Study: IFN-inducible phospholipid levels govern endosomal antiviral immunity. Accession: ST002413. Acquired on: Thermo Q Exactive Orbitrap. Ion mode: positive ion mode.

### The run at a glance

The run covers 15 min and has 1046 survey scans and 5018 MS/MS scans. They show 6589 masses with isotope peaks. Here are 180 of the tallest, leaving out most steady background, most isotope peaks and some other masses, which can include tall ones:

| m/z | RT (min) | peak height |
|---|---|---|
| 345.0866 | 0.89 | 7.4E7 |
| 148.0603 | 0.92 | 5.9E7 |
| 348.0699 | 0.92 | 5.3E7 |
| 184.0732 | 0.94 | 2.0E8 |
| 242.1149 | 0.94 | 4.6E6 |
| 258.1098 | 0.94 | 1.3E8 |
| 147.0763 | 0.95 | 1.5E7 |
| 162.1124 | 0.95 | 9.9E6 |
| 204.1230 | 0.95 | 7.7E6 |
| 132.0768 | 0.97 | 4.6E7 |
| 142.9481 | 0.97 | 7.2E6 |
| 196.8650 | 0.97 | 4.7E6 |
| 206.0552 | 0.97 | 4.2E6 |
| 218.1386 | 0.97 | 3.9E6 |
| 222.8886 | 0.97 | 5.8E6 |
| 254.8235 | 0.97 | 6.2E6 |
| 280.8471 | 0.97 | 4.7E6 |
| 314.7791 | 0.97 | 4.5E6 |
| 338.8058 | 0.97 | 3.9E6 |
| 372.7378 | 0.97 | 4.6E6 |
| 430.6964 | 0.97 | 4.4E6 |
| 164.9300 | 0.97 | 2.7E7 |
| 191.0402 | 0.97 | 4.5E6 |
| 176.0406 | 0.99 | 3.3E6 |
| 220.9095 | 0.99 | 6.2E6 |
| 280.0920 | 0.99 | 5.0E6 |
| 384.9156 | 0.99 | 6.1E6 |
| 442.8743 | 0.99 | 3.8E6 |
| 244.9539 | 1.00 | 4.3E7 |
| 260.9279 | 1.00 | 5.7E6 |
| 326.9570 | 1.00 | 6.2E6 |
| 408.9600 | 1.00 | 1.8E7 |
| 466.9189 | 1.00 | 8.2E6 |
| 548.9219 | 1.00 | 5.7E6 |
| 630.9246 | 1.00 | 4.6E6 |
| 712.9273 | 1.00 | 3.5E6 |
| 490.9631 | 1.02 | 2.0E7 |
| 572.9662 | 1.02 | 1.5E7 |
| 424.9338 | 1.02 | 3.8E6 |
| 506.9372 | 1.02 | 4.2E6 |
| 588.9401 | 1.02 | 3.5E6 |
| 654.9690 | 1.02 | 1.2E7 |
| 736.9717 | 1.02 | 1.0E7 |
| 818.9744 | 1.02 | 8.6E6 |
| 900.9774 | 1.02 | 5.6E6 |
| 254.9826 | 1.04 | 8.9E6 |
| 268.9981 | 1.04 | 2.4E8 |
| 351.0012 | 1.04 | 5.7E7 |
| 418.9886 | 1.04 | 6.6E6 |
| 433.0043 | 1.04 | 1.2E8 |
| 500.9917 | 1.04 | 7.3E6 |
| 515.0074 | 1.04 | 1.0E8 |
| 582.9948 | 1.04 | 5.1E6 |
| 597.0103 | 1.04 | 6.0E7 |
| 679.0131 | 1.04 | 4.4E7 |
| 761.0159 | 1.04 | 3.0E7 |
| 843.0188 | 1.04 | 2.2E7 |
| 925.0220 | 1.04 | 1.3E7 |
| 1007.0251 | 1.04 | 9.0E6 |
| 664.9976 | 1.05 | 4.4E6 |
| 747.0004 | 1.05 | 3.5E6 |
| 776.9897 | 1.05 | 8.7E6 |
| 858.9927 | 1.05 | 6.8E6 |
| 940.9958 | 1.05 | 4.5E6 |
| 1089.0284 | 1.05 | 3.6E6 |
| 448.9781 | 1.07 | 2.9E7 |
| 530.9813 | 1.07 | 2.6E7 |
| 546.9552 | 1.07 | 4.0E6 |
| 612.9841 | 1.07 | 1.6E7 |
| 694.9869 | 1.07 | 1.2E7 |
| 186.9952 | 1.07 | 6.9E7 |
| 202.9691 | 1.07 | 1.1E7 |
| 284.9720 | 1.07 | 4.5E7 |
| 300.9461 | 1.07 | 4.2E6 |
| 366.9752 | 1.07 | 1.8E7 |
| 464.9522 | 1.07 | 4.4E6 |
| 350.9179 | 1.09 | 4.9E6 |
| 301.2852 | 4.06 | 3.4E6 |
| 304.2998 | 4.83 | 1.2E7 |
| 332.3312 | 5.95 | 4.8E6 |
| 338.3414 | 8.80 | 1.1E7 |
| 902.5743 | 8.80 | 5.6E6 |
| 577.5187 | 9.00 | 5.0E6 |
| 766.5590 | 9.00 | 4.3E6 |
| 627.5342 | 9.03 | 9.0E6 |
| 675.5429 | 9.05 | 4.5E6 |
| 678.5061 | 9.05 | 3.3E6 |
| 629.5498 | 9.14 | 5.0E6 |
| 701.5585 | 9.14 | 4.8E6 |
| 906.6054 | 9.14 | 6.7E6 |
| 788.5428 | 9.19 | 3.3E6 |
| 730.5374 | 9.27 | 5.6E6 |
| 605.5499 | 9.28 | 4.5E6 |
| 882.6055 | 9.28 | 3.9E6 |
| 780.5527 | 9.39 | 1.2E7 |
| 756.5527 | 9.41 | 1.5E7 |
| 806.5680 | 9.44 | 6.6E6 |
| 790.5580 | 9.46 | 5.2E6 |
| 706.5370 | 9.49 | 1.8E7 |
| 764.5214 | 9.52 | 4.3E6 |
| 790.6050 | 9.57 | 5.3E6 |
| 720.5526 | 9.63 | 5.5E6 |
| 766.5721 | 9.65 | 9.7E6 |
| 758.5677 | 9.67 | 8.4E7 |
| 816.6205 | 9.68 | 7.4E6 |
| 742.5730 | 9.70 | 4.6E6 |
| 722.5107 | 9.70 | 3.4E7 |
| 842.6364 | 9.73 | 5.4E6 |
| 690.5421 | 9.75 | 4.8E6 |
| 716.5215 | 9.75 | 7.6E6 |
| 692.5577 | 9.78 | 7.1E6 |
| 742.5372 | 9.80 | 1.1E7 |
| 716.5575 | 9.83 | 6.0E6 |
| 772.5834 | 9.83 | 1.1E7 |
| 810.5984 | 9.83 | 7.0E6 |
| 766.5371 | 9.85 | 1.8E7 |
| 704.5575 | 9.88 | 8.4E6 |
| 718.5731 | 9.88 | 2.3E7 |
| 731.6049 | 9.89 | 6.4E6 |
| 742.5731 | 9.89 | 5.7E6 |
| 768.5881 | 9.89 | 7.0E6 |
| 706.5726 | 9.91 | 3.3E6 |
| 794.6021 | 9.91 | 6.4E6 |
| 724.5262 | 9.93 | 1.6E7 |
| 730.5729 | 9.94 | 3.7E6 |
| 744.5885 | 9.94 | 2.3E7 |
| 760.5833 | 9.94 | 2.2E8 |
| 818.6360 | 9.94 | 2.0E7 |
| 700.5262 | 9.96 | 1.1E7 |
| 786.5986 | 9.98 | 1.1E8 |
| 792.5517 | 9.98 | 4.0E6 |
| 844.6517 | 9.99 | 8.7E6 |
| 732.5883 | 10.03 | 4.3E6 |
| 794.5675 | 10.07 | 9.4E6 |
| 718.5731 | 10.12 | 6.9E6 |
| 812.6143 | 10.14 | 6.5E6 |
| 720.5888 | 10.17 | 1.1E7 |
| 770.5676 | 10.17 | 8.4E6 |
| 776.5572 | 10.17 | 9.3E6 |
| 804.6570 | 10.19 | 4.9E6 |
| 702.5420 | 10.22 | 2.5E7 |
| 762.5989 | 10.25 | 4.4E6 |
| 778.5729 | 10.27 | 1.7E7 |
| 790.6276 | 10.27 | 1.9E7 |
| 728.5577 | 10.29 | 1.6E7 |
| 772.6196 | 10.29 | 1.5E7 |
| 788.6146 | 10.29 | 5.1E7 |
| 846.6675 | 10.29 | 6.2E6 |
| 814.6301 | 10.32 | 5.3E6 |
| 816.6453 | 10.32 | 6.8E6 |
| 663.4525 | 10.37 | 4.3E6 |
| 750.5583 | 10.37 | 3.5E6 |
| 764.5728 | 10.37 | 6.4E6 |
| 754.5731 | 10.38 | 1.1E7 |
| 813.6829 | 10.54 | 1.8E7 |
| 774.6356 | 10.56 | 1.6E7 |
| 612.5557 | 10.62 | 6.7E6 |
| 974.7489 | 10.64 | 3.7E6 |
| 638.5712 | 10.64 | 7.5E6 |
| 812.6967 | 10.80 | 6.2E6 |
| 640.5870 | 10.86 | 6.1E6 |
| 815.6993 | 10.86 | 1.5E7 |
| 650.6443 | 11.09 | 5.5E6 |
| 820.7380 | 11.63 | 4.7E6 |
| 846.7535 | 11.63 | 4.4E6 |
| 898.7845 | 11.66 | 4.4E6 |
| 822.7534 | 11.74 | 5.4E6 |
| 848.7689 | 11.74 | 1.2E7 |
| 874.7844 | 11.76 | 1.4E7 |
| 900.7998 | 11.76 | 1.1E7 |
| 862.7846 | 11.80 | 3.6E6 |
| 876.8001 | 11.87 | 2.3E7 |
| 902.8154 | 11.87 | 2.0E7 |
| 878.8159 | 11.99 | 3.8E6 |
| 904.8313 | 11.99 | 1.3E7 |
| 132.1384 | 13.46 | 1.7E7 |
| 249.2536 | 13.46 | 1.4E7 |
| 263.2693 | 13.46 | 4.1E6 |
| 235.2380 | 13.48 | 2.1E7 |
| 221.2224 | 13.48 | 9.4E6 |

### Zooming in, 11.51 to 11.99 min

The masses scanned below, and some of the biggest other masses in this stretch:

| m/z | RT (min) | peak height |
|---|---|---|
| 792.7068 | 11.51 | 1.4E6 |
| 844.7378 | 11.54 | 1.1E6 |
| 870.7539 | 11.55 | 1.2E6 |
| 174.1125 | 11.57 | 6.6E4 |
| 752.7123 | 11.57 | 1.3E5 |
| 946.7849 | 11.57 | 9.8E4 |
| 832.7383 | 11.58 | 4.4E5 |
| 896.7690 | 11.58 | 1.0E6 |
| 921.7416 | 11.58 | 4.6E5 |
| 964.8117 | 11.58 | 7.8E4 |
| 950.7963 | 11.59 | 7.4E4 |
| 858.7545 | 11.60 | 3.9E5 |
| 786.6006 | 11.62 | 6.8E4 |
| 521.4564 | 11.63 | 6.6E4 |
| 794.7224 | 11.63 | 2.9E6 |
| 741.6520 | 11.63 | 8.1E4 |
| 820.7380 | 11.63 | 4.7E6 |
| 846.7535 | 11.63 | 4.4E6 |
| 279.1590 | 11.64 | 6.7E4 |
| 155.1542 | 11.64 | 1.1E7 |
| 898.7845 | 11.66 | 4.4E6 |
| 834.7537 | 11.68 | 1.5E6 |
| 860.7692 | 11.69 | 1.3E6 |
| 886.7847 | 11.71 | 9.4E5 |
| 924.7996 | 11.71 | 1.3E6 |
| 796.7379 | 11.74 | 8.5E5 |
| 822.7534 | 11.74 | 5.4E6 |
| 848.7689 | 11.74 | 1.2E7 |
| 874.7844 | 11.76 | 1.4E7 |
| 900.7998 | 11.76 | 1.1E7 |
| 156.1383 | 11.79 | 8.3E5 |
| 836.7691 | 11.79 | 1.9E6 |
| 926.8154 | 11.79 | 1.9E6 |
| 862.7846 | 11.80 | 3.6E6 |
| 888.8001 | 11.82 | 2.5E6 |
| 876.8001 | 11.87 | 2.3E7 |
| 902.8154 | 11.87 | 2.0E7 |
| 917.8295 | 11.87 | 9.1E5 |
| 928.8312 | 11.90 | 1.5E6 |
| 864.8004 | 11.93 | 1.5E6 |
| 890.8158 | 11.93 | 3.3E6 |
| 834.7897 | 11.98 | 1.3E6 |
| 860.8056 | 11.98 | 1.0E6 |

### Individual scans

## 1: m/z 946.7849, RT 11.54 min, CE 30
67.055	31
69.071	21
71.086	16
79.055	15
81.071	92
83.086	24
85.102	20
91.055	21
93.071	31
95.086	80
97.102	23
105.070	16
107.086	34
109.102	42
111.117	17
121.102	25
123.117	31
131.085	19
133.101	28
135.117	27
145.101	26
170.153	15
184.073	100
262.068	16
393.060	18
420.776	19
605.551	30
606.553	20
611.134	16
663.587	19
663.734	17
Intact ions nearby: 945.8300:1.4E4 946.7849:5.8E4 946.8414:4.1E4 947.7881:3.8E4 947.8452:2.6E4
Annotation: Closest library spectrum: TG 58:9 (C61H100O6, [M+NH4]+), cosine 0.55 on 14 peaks; too weak to name it. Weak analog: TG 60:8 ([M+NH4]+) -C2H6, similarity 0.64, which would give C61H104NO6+. By mass alone: 145.101 C11H13+, 135.117 C10H15+, 133.101 C10H13+, 123.117 C9H15+, 121.102 C9H13+, 111.117 C8H15+, 109.102 C8H13+, 107.086 C8H11+, 105.070 C8H9+, 97.102 C7H13+, 95.086 C7H11+, 93.071 C7H9+, 91.055 C7H7+, 85.102 C6H13+, 83.086 C6H11+, 81.071 C6H9+, 79.055 C6H7+, 71.086 C5H11+, 69.071 C5H9+, 67.055 C5H7+.

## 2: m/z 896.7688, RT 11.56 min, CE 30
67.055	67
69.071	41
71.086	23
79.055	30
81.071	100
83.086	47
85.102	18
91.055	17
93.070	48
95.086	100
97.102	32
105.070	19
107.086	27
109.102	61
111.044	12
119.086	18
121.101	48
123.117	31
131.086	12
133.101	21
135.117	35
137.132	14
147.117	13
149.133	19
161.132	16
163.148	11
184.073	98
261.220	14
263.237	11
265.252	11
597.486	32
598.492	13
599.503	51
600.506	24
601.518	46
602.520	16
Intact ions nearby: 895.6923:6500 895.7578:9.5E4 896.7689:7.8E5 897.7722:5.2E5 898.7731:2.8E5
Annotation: triacylglycerol; TG 54:6; C57H98O6; [M+NH4]+.
Annotated peaks:
- 67.055 = C5H7+
- 69.071 = C5H9+
- 71.086 = C5H11+
- 79.055 = C6H7+
- 81.071 = C6H9+
- 83.086 = C6H11+
- 85.102 = C6H13+
- 91.055 = C7H7+
- 93.070 = C7H9+
- 95.086 = C7H11+
- 97.102 = C7H13+
- 105.070 = C8H9+
- 107.086 = C8H11+
- 109.102 = C8H13+
- 111.044 = C6H7O2+
- 119.086 = C9H11+
- 121.101 = C9H13+
- 123.117 = C9H15+
- 131.086 = C10H11+
- 133.101 = C10H13+
- 135.117 = C10H15+
- 137.132 = C10H17+
- 147.117 = C11H15+
- 149.133 = C11H17+
- 161.132 = C12H17+
- 163.148 = C12H19+
- 599.503 = C39H67O4+

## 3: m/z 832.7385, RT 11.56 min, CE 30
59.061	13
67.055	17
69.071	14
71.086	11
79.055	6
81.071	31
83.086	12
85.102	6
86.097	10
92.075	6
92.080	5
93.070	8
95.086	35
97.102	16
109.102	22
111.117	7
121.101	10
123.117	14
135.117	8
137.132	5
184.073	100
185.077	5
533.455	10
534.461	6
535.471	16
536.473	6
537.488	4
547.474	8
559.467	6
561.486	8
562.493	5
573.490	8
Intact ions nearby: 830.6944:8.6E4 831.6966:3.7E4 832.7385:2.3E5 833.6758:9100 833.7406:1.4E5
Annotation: By mass alone: 135.117 C10H15+, 123.117 C9H15+, 121.101 C9H13+, 111.117 C8H15+, 109.102 C8H13+, 97.102 C7H13+, 95.086 C7H11+, 93.070 C7H9+, 86.097 C5H12N+, 85.102 C6H13+, 83.086 C6H11+, 81.071 C6H9+, 79.055 C6H7+, 71.086 C5H11+, 69.071 C5H9+, 67.055 C5H7+, 59.061 C2H7N2+.

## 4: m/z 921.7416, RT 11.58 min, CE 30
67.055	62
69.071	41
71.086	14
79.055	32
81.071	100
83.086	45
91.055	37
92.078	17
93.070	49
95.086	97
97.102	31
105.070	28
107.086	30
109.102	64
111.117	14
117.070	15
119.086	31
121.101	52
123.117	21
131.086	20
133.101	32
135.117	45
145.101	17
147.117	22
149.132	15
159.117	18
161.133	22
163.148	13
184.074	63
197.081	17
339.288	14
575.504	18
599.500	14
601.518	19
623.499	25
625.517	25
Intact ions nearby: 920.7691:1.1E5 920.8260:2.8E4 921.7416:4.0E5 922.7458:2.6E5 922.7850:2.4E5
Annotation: By mass alone: 161.133 C12H17+, 159.117 C12H15+, 149.132 C11H17+, 147.117 C11H15+, 145.101 C11H13+, 135.117 C10H15+, 133.101 C10H13+, 131.086 C10H11+, 123.117 C9H15+, 121.101 C9H13+, 119.086 C9H11+, 117.070 C9H9+, 111.117 C8H15+, 109.102 C8H13+, 107.086 C8H11+, 105.070 C8H9+, 97.102 C7H13+, 95.086 C7H11+, 93.070 C7H9+, 91.055 C7H7+, 83.086 C6H11+, 81.071 C6H9+, 79.055 C6H7+, 71.086 C5H11+, 69.071 C5H9+, 67.055 C5H7+.

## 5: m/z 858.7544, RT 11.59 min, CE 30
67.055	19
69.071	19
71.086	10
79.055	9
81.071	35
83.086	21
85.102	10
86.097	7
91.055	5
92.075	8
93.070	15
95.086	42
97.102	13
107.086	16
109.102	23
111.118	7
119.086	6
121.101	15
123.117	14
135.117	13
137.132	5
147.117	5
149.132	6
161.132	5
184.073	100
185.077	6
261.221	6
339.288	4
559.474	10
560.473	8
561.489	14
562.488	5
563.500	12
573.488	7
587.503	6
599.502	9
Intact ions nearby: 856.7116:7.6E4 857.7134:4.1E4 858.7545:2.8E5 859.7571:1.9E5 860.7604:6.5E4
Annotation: By mass alone: 149.132 C11H17+, 147.117 C11H15+, 135.117 C10H15+, 123.117 C9H15+, 121.101 C9H13+, 119.086 C9H11+, 111.118 C8H15+, 109.102 C8H13+, 107.086 C8H11+, 97.102 C7H13+, 95.086 C7H11+, 93.070 C7H9+, 91.055 C7H7+, 86.097 C5H12N+, 85.102 C6H13+, 83.086 C6H11+, 81.071 C6H9+, 79.055 C6H7+, 71.086 C5H11+, 69.071 C5H9+, 67.055 C5H7+.

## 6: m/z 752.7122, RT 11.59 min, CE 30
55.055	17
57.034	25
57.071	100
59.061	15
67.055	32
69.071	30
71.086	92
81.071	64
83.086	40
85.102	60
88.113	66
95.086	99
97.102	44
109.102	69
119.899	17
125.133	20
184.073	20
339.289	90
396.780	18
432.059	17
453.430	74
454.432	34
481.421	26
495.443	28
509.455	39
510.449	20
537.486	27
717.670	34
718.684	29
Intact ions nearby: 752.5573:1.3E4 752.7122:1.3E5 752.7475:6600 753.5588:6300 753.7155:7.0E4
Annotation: Composition C47H94NO5+; not identified further. Confidence 0.99. Class: Glycerolipids.
Annotated peaks:
- 55.055 = C4H7+
- 57.034 = C3H5O+
- 57.071 = C4H9+
- 67.055 = C5H7+
- 69.071 = C5H9+
- 71.086 = C5H11+
- 81.071 = C6H9+
- 83.086 = C6H11+
- 85.102 = C6H13+
- 95.086 = C7H11+
- 97.102 = C7H13+
- 109.102 = C8H13+
- 125.133 = C9H17+
- 453.430 = C29H57O3+
- 495.443 = C31H59O4+

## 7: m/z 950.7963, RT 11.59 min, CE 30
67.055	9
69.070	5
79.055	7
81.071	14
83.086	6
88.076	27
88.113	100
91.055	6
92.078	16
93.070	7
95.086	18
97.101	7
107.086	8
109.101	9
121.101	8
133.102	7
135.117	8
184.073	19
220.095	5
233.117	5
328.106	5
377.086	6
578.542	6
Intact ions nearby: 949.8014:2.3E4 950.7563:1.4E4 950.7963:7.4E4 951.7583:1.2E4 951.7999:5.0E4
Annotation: By mass alone: 135.117 C10H15+, 133.102 C10H13+, 121.101 C9H13+, 109.101 C8H13+, 107.086 C8H11+, 97.101 C7H13+, 95.086 C7H11+, 93.070 C7H9+, 91.055 C7H7+, 88.113 C5H14N+, 88.076 C4H10NO+, 83.086 C6H11+, 81.071 C6H9+, 79.055 C6H7+, 69.070 C5H9+, 67.055 C5H7+.

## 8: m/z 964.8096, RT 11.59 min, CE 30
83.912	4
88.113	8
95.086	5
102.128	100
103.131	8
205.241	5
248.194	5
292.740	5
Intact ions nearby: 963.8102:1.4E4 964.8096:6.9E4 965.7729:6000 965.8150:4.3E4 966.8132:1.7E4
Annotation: By mass alone: 102.128 C6H16N+, 88.113 C5H14N+.

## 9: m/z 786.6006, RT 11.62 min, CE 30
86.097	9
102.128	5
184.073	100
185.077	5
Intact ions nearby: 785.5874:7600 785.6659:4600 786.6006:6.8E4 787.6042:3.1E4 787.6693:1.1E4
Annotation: Lipid: PC 36:2 (C44H84NO8P, [M+H]+).
Annotated peaks:
- 86.097 = C5H12N+
- 102.128 = C6H16N+
- 184.073 = C5H15NO4P+

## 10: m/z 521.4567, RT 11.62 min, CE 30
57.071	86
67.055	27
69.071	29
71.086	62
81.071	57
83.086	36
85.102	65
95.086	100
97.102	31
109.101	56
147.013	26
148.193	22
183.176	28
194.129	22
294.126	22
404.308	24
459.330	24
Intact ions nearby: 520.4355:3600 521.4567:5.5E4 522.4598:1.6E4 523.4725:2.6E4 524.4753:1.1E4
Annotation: Composition C33H61O4+; not identified further. Confidence 1.00. Class: Glycerolipids.
Annotated peaks:
- 57.071 = C4H9+
- 67.055 = C5H7+
- 69.071 = C5H9+
- 71.086 = C5H11+
- 81.071 = C6H9+
- 83.086 = C6H11+
- 85.102 = C6H13+
- 95.086 = C7H11+
- 97.102 = C7H13+
- 109.101 = C8H13+
- 183.176 = C12H23O+

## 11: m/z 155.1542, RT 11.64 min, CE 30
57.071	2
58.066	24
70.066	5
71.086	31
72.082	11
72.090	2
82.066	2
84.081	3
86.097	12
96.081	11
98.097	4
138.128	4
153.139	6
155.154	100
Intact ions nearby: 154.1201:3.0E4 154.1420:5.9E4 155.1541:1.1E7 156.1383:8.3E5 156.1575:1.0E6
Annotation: Composition C9H19N2+; not identified further. Confidence 0.98.
Annotated peaks:
- 57.071 = C4H9+ (loss of C5H10N2)
- 58.066 = C3H8N+ (loss of C6H11N)
- 70.066 = C4H8N+ (loss of C5H11N)
- 71.086 = C5H11+ (loss of C4H8N2)
- 72.082 = C4H10N+ (loss of C5H9N)
- 82.066 = C5H8N+ (loss of C4H11N)
- 84.081 = C5H10N+ (loss of C4H9N)
- 86.097 = C5H12N+ (loss of C4H7N)
- 96.081 = C6H10N+ (loss of C3H9N)
- 98.097 = C6H12N+ (loss of C3H7N)
- 138.128 = C9H16N+ (loss of NH3)
- 155.154 = precursor

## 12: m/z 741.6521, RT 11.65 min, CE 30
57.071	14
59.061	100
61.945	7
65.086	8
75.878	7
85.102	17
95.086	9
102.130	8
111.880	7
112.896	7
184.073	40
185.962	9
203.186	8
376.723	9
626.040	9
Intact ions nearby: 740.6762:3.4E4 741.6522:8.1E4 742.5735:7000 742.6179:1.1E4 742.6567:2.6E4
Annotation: By mass alone: 95.086 C7H11+, 85.102 C6H13+, 59.061 C2H7N2+.

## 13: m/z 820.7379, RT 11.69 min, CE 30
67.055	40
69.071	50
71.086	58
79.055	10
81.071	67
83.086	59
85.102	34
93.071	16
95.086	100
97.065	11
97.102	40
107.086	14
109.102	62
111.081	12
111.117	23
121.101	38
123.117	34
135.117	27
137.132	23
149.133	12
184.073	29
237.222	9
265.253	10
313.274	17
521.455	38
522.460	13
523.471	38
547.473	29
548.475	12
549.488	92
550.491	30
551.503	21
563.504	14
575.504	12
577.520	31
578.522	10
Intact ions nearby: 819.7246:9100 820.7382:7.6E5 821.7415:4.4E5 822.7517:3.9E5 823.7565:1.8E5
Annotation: triacylglycerol; TG 48:2; C51H94O6; [M+NH4]+. Only the total of carbons and double bonds is known.
Annotated peaks:
- 67.055 = C5H7+
- 69.071 = C5H9+
- 71.086 = C5H11+
- 79.055 = C6H7+
- 81.071 = C6H9+
- 83.086 = C6H11+
- 85.102 = C6H13+
- 93.071 = C7H9+
- 95.086 = C7H11+
- 97.065 = C6H9O+
- 97.102 = C7H13+
- 107.086 = C8H11+
- 109.102 = C8H13+
- 111.081 = C7H11O+
- 111.117 = C8H15+
- 121.101 = C9H13+
- 123.117 = C9H15+
- 135.117 = C10H15+
- 137.132 = C10H17+
- 149.133 = C11H17+
- 237.222 = C16H29O+
- 265.253 = C18H33O+
- 313.274 = C19H37O3+
- 547.473 = C35H63O4+
- 549.488 = C35H65O4+
- 551.503 = C35H67O4+
- 563.504 = C36H67O4+
- 575.504 = C37H67O4+
- 577.520 = C37H69O4+

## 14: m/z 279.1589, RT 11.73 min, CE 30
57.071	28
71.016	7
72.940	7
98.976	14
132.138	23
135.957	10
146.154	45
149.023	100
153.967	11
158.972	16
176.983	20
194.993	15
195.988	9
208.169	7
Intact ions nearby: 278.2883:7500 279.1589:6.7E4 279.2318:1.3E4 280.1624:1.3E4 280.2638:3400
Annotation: Composition C16H23O4+; not identified further. Much of the strong signal is not assigned to this ion.

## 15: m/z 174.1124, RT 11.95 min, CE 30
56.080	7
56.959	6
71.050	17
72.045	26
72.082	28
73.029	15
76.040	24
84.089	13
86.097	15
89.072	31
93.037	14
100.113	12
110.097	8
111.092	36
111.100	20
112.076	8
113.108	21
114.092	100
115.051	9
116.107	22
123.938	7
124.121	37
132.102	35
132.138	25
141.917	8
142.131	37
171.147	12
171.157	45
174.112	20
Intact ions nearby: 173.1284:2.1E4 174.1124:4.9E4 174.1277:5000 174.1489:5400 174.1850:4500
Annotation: C8H16NO3+; most likely C8H15NO3 as [M+H]+. No structure assigned. Confidence 0.79.
Annotated peaks:
- 71.050 = C4H7O+ (loss of C4H9NO2)
- 72.045 = C3H6NO+ (loss of C5H10O2)
- 72.082 = C4H10N+ (loss of C4H6O3)
- 73.029 = C3H5O2+ (loss of C5H11NO)
- 76.040 = C2H6NO2+ (loss of C6H10O)
- 86.097 = C5H12N+ (loss of C3H4O3)
- 100.113 = C6H14N+ (loss of C2H2O3)
- 110.097 = C7H12N+ (loss of CH2O2 + H2O)
- 112.076 = C6H10NO+ (loss of C2H6O2)
- 114.092 = C6H12NO+ (loss of C2H4O2)
- 116.107 = C6H14NO+ (loss of C2H2O2)
- 132.102 = C6H14NO2+ (loss of C2H2O)
- 174.112 = precursor

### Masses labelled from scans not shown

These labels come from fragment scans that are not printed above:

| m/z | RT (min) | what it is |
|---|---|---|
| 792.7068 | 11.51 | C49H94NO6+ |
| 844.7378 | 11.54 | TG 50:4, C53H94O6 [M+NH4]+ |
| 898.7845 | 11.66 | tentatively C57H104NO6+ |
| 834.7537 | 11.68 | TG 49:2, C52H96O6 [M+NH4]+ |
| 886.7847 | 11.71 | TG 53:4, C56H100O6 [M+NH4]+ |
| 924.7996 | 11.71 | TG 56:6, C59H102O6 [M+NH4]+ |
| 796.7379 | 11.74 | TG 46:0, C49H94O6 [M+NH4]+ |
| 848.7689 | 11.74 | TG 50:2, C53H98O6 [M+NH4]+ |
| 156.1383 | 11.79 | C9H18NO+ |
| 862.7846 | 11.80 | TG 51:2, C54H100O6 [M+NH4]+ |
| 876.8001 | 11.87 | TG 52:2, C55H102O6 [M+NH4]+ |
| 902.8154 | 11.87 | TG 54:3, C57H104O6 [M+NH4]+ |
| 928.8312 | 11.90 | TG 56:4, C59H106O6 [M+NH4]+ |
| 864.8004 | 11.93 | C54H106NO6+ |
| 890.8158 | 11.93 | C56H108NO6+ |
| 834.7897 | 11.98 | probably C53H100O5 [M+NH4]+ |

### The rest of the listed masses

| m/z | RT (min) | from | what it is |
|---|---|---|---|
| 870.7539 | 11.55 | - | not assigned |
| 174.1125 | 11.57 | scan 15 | probably C8H15NO3 [M+H]+ |
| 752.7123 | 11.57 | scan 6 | C47H94NO5+ |
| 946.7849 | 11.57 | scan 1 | not assigned |
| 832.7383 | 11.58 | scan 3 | not assigned |
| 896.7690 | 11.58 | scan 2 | TG 54:6, C57H98O6 [M+NH4]+ |
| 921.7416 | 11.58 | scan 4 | not assigned |
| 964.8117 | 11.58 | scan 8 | not assigned |
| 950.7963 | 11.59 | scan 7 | not assigned |
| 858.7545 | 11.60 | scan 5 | not assigned |
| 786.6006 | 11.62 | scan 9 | PC 36:2, C44H84NO8P [M+H]+ |
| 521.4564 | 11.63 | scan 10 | C33H61O4+ |
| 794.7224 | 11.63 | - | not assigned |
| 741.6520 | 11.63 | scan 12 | not assigned |
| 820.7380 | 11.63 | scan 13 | TG 48:2, C51H94O6 [M+NH4]+ |
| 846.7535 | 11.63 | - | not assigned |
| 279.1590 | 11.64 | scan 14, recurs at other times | probably C16H23O4+ (the spectrum may be mixed) (perhaps background, or a peak's tail) |
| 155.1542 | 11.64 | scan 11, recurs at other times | C9H19N2+ (perhaps background, or a peak's tail) |
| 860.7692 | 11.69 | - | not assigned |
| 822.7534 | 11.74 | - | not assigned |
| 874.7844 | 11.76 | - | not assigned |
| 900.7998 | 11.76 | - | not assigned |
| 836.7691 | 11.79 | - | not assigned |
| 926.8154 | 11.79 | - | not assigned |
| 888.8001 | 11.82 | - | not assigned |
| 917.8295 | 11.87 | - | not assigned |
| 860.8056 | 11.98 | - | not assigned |